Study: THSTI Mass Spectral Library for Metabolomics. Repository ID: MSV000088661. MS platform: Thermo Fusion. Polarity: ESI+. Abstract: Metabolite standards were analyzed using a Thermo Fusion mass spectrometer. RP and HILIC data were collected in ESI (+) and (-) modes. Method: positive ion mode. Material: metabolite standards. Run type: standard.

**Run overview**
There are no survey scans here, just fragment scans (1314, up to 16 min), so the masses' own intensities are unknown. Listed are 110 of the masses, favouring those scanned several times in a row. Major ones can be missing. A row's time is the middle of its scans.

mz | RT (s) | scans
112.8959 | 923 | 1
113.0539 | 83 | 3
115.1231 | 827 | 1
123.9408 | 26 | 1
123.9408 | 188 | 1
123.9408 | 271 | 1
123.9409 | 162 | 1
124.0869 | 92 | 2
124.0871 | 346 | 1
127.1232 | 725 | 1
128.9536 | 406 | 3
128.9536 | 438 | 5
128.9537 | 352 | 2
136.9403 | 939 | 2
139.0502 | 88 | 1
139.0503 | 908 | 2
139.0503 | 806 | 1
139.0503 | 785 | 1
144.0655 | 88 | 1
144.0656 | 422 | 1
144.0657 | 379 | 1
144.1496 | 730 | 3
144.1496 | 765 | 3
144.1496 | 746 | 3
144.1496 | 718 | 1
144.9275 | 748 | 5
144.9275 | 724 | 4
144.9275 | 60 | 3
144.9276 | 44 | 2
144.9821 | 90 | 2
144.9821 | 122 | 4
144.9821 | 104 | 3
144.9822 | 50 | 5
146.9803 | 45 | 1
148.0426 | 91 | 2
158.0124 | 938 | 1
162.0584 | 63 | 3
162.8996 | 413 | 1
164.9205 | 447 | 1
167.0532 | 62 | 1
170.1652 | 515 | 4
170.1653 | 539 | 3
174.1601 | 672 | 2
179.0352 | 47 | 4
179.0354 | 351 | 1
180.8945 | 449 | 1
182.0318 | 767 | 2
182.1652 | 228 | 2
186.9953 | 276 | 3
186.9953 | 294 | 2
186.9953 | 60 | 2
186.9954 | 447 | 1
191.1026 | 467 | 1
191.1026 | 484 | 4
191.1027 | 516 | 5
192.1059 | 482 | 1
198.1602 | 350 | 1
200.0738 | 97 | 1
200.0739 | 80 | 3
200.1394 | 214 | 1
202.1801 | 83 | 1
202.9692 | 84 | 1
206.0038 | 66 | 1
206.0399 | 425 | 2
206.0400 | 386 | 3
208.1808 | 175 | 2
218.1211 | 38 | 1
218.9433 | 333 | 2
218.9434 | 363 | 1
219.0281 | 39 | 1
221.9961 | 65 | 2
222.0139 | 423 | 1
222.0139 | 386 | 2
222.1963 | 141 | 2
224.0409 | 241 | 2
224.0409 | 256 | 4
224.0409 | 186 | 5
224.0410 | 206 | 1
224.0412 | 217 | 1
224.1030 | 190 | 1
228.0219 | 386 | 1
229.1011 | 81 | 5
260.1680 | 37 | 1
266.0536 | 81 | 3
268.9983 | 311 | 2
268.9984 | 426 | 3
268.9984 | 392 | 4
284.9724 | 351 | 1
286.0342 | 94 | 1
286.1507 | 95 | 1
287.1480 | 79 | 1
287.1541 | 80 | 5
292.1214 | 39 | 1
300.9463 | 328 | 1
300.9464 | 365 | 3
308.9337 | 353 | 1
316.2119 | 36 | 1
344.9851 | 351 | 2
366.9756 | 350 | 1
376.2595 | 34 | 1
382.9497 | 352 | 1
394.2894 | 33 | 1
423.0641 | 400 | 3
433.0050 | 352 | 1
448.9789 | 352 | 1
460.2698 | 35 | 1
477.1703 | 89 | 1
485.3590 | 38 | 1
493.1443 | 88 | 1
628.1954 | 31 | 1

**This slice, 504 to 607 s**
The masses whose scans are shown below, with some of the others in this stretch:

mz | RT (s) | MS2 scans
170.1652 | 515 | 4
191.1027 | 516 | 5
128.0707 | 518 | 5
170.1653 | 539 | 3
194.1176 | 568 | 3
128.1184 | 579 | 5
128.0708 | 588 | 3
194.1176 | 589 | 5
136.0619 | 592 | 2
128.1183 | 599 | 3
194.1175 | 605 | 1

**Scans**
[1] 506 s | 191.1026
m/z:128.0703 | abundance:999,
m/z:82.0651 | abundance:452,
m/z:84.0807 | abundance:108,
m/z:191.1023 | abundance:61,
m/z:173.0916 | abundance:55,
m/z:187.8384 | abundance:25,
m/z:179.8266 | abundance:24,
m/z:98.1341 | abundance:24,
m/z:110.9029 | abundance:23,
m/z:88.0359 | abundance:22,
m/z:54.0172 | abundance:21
Tentatively 2,6-diaminopimelic acid, NC(CCCC(N)C(=O)O)C(=O)O (C7H14N2O4, [M+H]+). Class: Carboxylic acids and derivatives.
Chance of each structure for C7H14N2O4 [M+H]+:
  2,6-diaminopimelic acid, NC(CCCC(N)C(=O)O)C(=O)O (0.58)
  none of these (0.42)
Peaks:
  m/z 191.1023 C7H15N2O4+ precursor
  m/z 173.0916 C7H13N2O3+
  m/z 128.0703 C6H10NO2+
  m/z 84.0807 C5H10N+
  m/z 82.0651 C5H8N+

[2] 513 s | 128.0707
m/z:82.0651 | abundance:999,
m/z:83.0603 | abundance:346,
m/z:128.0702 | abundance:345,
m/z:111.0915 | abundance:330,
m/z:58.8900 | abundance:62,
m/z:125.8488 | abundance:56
Composition C6H10NO2+; not identified further. Class: Carboxylic acids and derivatives. May be an in-source fragment.
Peaks:
  m/z 128.0702 C6H10NO2+ precursor
  m/z 82.0651 C5H8N+

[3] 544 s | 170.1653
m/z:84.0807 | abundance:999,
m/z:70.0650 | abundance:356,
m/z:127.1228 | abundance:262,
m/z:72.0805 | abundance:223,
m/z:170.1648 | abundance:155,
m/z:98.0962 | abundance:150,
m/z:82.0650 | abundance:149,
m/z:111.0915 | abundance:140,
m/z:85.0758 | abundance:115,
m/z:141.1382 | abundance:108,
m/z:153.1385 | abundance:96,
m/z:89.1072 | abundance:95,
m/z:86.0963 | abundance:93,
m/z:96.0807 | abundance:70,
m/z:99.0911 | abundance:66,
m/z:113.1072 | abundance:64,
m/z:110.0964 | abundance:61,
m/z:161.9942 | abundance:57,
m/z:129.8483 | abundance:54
C9H20N3+; most likely C9H19N3 as [M+H]+. No structure assigned.
Peaks:
  m/z 170.1648 C9H20N3+ precursor
  m/z 153.1385 C9H17N2+
  m/z 141.1382 C8H17N2+
  m/z 127.1228 C7H15N2+
  m/z 113.1072 C6H13N2+
  m/z 111.0915 C6H11N2+
  m/z 110.0964 C7H12N+
  m/z 99.0911 C5H11N2+
  m/z 98.0962 C6H12N+
  m/z 96.0807 C6H10N+
  m/z 89.1072 C4H13N2+
  m/z 86.0963 C5H12N+
  m/z 85.0758 C4H9N2+
  m/z 84.0807 C5H10N+
  m/z 82.0650 C5H8N+
  m/z 72.0805 C4H10N+
  m/z 70.0650 C4H8N+

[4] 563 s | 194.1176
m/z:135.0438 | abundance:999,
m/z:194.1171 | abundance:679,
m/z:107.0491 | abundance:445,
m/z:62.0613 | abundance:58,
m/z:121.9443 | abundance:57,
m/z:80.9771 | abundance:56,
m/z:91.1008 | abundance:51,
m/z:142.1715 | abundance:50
Composition C11H16NO2+; not identified further.
Peaks:
  m/z 194.1171 C11H16NO2+ precursor
  m/z 135.0438 C8H7O2+
  m/z 107.0491 C7H7O+

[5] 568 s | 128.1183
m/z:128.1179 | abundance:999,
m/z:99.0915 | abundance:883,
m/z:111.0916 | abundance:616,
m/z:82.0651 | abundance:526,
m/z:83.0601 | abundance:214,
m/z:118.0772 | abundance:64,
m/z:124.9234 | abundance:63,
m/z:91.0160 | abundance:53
C6H14N3+; most likely C6H13N3 as [M+H]+. No structure assigned.
Chance of each structure for C6H13N3 [M+H]+:
  2-(1,4,5,6-tetrahydropyrimidin-2-yl)ethanamine, NCCC1=NCCCN1 (0.31)
  none of these (0.69)
Peaks:
  m/z 128.1179 C6H14N3+ precursor
  m/z 111.0916 C6H11N2+
  m/z 99.0915 C5H11N2+
  m/z 83.0601 C4H7N2+
  m/z 82.0651 C5H8N+

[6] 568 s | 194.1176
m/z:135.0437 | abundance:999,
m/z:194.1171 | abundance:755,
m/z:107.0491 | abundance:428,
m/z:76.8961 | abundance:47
Composition C11H16NO2+; not identified further.
Peaks:
  m/z 194.1171 C11H16NO2+ precursor
  m/z 135.0437 C8H7O2+
  m/z 107.0491 C7H7O+

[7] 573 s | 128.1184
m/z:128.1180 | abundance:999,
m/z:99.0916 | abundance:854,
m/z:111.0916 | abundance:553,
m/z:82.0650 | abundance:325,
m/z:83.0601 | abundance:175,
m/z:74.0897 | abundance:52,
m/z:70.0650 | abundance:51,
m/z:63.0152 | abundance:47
C6H14N3+; most likely C6H13N3 as [M+H]+. No structure assigned.
Chance of each structure for C6H13N3 [M+H]+:
  2-(1,4,5,6-tetrahydropyrimidin-2-yl)ethanamine, NCCC1=NCCCN1 (0.31)
  none of these (0.69)
Peaks:
  m/z 128.1180 C6H14N3+ precursor
  m/z 111.0916 C6H11N2+
  m/z 99.0916 C5H11N2+
  m/z 83.0601 C4H7N2+
  m/z 82.0650 C5H8N+
  m/z 70.0650 C4H8N+

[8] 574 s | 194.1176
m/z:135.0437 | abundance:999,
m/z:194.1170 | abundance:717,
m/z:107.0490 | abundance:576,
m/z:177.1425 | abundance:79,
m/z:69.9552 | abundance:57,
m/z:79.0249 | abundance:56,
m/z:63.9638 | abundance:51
Composition C11H16NO2+; not identified further.
Peaks:
  m/z 194.1170 C11H16NO2+ precursor
  m/z 135.0437 C8H7O2+
  m/z 107.0490 C7H7O+

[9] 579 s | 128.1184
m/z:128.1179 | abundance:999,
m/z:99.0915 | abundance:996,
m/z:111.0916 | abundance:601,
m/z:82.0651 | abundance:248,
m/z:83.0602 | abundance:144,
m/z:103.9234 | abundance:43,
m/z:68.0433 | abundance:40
C6H14N3+; most likely C6H13N3 as [M+H]+. No structure assigned.
Chance of each structure for C6H13N3 [M+H]+:
  2-(1,4,5,6-tetrahydropyrimidin-2-yl)ethanamine, NCCC1=NCCCN1 (0.31)
  none of these (0.69)
Peaks:
  m/z 128.1179 C6H14N3+ precursor
  m/z 111.0916 C6H11N2+
  m/z 99.0915 C5H11N2+
  m/z 83.0602 C4H7N2+
  m/z 82.0651 C5H8N+

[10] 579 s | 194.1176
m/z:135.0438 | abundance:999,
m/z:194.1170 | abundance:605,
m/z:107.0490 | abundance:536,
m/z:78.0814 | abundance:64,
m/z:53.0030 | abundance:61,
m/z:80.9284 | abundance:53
Composition C11H16NO2+; not identified further.
Peaks:
  m/z 194.1170 C11H16NO2+ precursor
  m/z 135.0438 C8H7O2+
  m/z 107.0490 C7H7O+
  m/z 53.0030 C3HO+

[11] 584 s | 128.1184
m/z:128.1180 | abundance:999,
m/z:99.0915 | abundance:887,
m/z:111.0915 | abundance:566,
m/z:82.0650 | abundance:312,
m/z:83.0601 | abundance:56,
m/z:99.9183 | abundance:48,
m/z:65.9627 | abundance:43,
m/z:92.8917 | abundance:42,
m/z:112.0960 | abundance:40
C6H14N3+; most likely C6H13N3 as [M+H]+. No structure assigned.
Chance of each structure for C6H13N3 [M+H]+:
  2-(1,4,5,6-tetrahydropyrimidin-2-yl)ethanamine, NCCC1=NCCCN1 (0.31)
  none of these (0.69)
Peaks:
  m/z 128.1180 C6H14N3+ precursor
  m/z 111.0915 C6H11N2+
  m/z 99.0915 C5H11N2+
  m/z 83.0601 C4H7N2+
  m/z 82.0650 C5H8N+

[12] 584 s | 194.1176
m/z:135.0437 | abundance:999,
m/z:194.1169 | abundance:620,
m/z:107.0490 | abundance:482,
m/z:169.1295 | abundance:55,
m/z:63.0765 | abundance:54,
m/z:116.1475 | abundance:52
Composition C11H16NO2+; not identified further.
Peaks:
  m/z 194.1169 C11H16NO2+ precursor
  m/z 135.0437 C8H7O2+
  m/z 107.0490 C7H7O+

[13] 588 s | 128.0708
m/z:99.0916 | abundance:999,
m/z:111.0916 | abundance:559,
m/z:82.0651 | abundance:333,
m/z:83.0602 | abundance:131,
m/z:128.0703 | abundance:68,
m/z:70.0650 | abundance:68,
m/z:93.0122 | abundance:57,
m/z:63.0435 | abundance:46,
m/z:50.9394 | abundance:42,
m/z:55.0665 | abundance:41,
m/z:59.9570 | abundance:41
Best ion formula, uncertain: C6H10NO2+. Much of the strong signal is not assigned to this ion.

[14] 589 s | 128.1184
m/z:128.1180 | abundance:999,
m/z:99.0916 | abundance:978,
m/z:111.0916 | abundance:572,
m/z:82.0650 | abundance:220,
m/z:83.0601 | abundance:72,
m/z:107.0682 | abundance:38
C6H14N3+; most likely C6H13N3 as [M+H]+. No structure assigned.
Chance of each structure for C6H13N3 [M+H]+:
  2-(1,4,5,6-tetrahydropyrimidin-2-yl)ethanamine, NCCC1=NCCCN1 (0.31)
  none of these (0.69)
Peaks:
  m/z 128.1180 C6H14N3+ precursor
  m/z 111.0916 C6H11N2+
  m/z 99.0916 C5H11N2+
  m/z 83.0601 C4H7N2+
  m/z 82.0650 C5H8N+

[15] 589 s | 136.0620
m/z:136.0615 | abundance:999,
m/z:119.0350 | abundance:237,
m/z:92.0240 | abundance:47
Composition C5H6N5+; not identified further.
Peaks:
  m/z 136.0615 C5H6N5+ precursor
  m/z 119.0350 C5H3N4+
  m/z 92.0240 C4H2N3+

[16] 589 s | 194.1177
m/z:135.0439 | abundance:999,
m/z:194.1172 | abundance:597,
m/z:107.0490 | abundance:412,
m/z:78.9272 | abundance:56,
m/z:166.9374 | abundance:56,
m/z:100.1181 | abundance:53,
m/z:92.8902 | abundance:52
Composition C11H16NO2+; not identified further.
Peaks:
  m/z 194.1172 C11H16NO2+ precursor
  m/z 135.0439 C8H7O2+
  m/z 107.0490 C7H7O+

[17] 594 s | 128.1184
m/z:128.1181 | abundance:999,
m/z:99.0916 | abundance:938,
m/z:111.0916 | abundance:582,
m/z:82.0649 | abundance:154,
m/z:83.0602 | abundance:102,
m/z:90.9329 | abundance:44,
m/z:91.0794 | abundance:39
C6H14N3+; most likely C6H13N3 as [M+H]+. No structure assigned.
Chance of each structure for C6H13N3 [M+H]+:
  2-(1,4,5,6-tetrahydropyrimidin-2-yl)ethanamine, NCCC1=NCCCN1 (0.31)
  none of these (0.69)
Peaks:
  m/z 128.1181 C6H14N3+ precursor
  m/z 111.0916 C6H11N2+
  m/z 99.0916 C5H11N2+
  m/z 83.0602 C4H7N2+
  m/z 82.0649 C5H8N+

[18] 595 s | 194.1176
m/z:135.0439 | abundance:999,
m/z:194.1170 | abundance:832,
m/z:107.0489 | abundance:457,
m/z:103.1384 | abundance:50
Composition C11H16NO2+; not identified further.
Peaks:
  m/z 194.1170 C11H16NO2+ precursor
  m/z 135.0439 C8H7O2+
  m/z 107.0489 C7H7O+

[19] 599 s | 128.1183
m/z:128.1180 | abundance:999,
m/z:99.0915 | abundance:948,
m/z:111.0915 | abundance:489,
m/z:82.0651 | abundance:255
C6H14N3+; most likely C6H13N3 as [M+H]+. No structure assigned.
Chance of each structure for C6H13N3 [M+H]+:
  2-(1,4,5,6-tetrahydropyrimidin-2-yl)ethanamine, NCCC1=NCCCN1 (0.31)
  none of these (0.69)
Peaks:
  m/z 128.1180 C6H14N3+ precursor
  m/z 111.0915 C6H11N2+
  m/z 99.0915 C5H11N2+
  m/z 82.0651 C5H8N+

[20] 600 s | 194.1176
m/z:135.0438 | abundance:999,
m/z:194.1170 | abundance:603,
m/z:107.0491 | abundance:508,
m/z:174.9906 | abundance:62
Composition C11H16NO2+; not identified further.
Peaks:
  m/z 194.1170 C11H16NO2+ precursor
  m/z 135.0438 C8H7O2+
  m/z 107.0491 C7H7O+

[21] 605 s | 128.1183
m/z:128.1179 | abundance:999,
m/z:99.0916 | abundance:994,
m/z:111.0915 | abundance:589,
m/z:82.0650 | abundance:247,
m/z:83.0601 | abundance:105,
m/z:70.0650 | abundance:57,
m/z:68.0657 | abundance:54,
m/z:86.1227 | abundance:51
C6H14N3+; most likely C6H13N3 as [M+H]+. No structure assigned.
Chance of each structure for C6H13N3 [M+H]+:
  2-(1,4,5,6-tetrahydropyrimidin-2-yl)ethanamine, NCCC1=NCCCN1 (0.31)
  none of these (0.69)
Peaks:
  m/z 128.1179 C6H14N3+ precursor
  m/z 111.0915 C6H11N2+
  m/z 99.0916 C5H11N2+
  m/z 83.0601 C4H7N2+
  m/z 82.0650 C5H8N+
  m/z 70.0650 C4H8N+

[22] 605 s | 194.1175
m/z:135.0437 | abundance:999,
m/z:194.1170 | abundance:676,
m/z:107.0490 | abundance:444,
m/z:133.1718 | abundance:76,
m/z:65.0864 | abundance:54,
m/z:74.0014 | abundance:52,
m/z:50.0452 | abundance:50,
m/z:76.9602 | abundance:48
Composition C11H16NO2+; not identified further.
Peaks:
  m/z 194.1170 C11H16NO2+ precursor
  m/z 135.0437 C8H7O2+
  m/z 107.0490 C7H7O+

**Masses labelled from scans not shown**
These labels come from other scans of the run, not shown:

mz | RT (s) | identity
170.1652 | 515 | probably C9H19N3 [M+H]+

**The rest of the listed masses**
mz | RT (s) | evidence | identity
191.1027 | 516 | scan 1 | tentatively 2,6-diaminopimelic acid, C7H14N2O4 [M+H]+
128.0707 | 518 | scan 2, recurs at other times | C6H10NO2+ (perhaps background, or a peak's tail)
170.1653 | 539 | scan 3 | probably C9H19N3 [M+H]+
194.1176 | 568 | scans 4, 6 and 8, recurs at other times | C11H16NO2+ (perhaps background, or a peak's tail)
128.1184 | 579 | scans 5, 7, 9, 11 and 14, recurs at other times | probably C6H13N3 [M+H]+ (perhaps background, or a peak's tail)
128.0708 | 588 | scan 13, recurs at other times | tentatively C6H10NO2+ (the spectrum may be mixed) (perhaps background, or a peak's tail)
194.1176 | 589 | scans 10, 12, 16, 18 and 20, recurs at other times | C11H16NO2+ (perhaps background, or a peak's tail)
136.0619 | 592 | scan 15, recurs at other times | C5H6N5+ (perhaps background, or a peak's tail)
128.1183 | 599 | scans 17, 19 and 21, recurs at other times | probably C6H13N3 [M+H]+ (perhaps background, or a peak's tail)
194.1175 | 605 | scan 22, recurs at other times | C11H16NO2+ (perhaps background, or a peak's tail)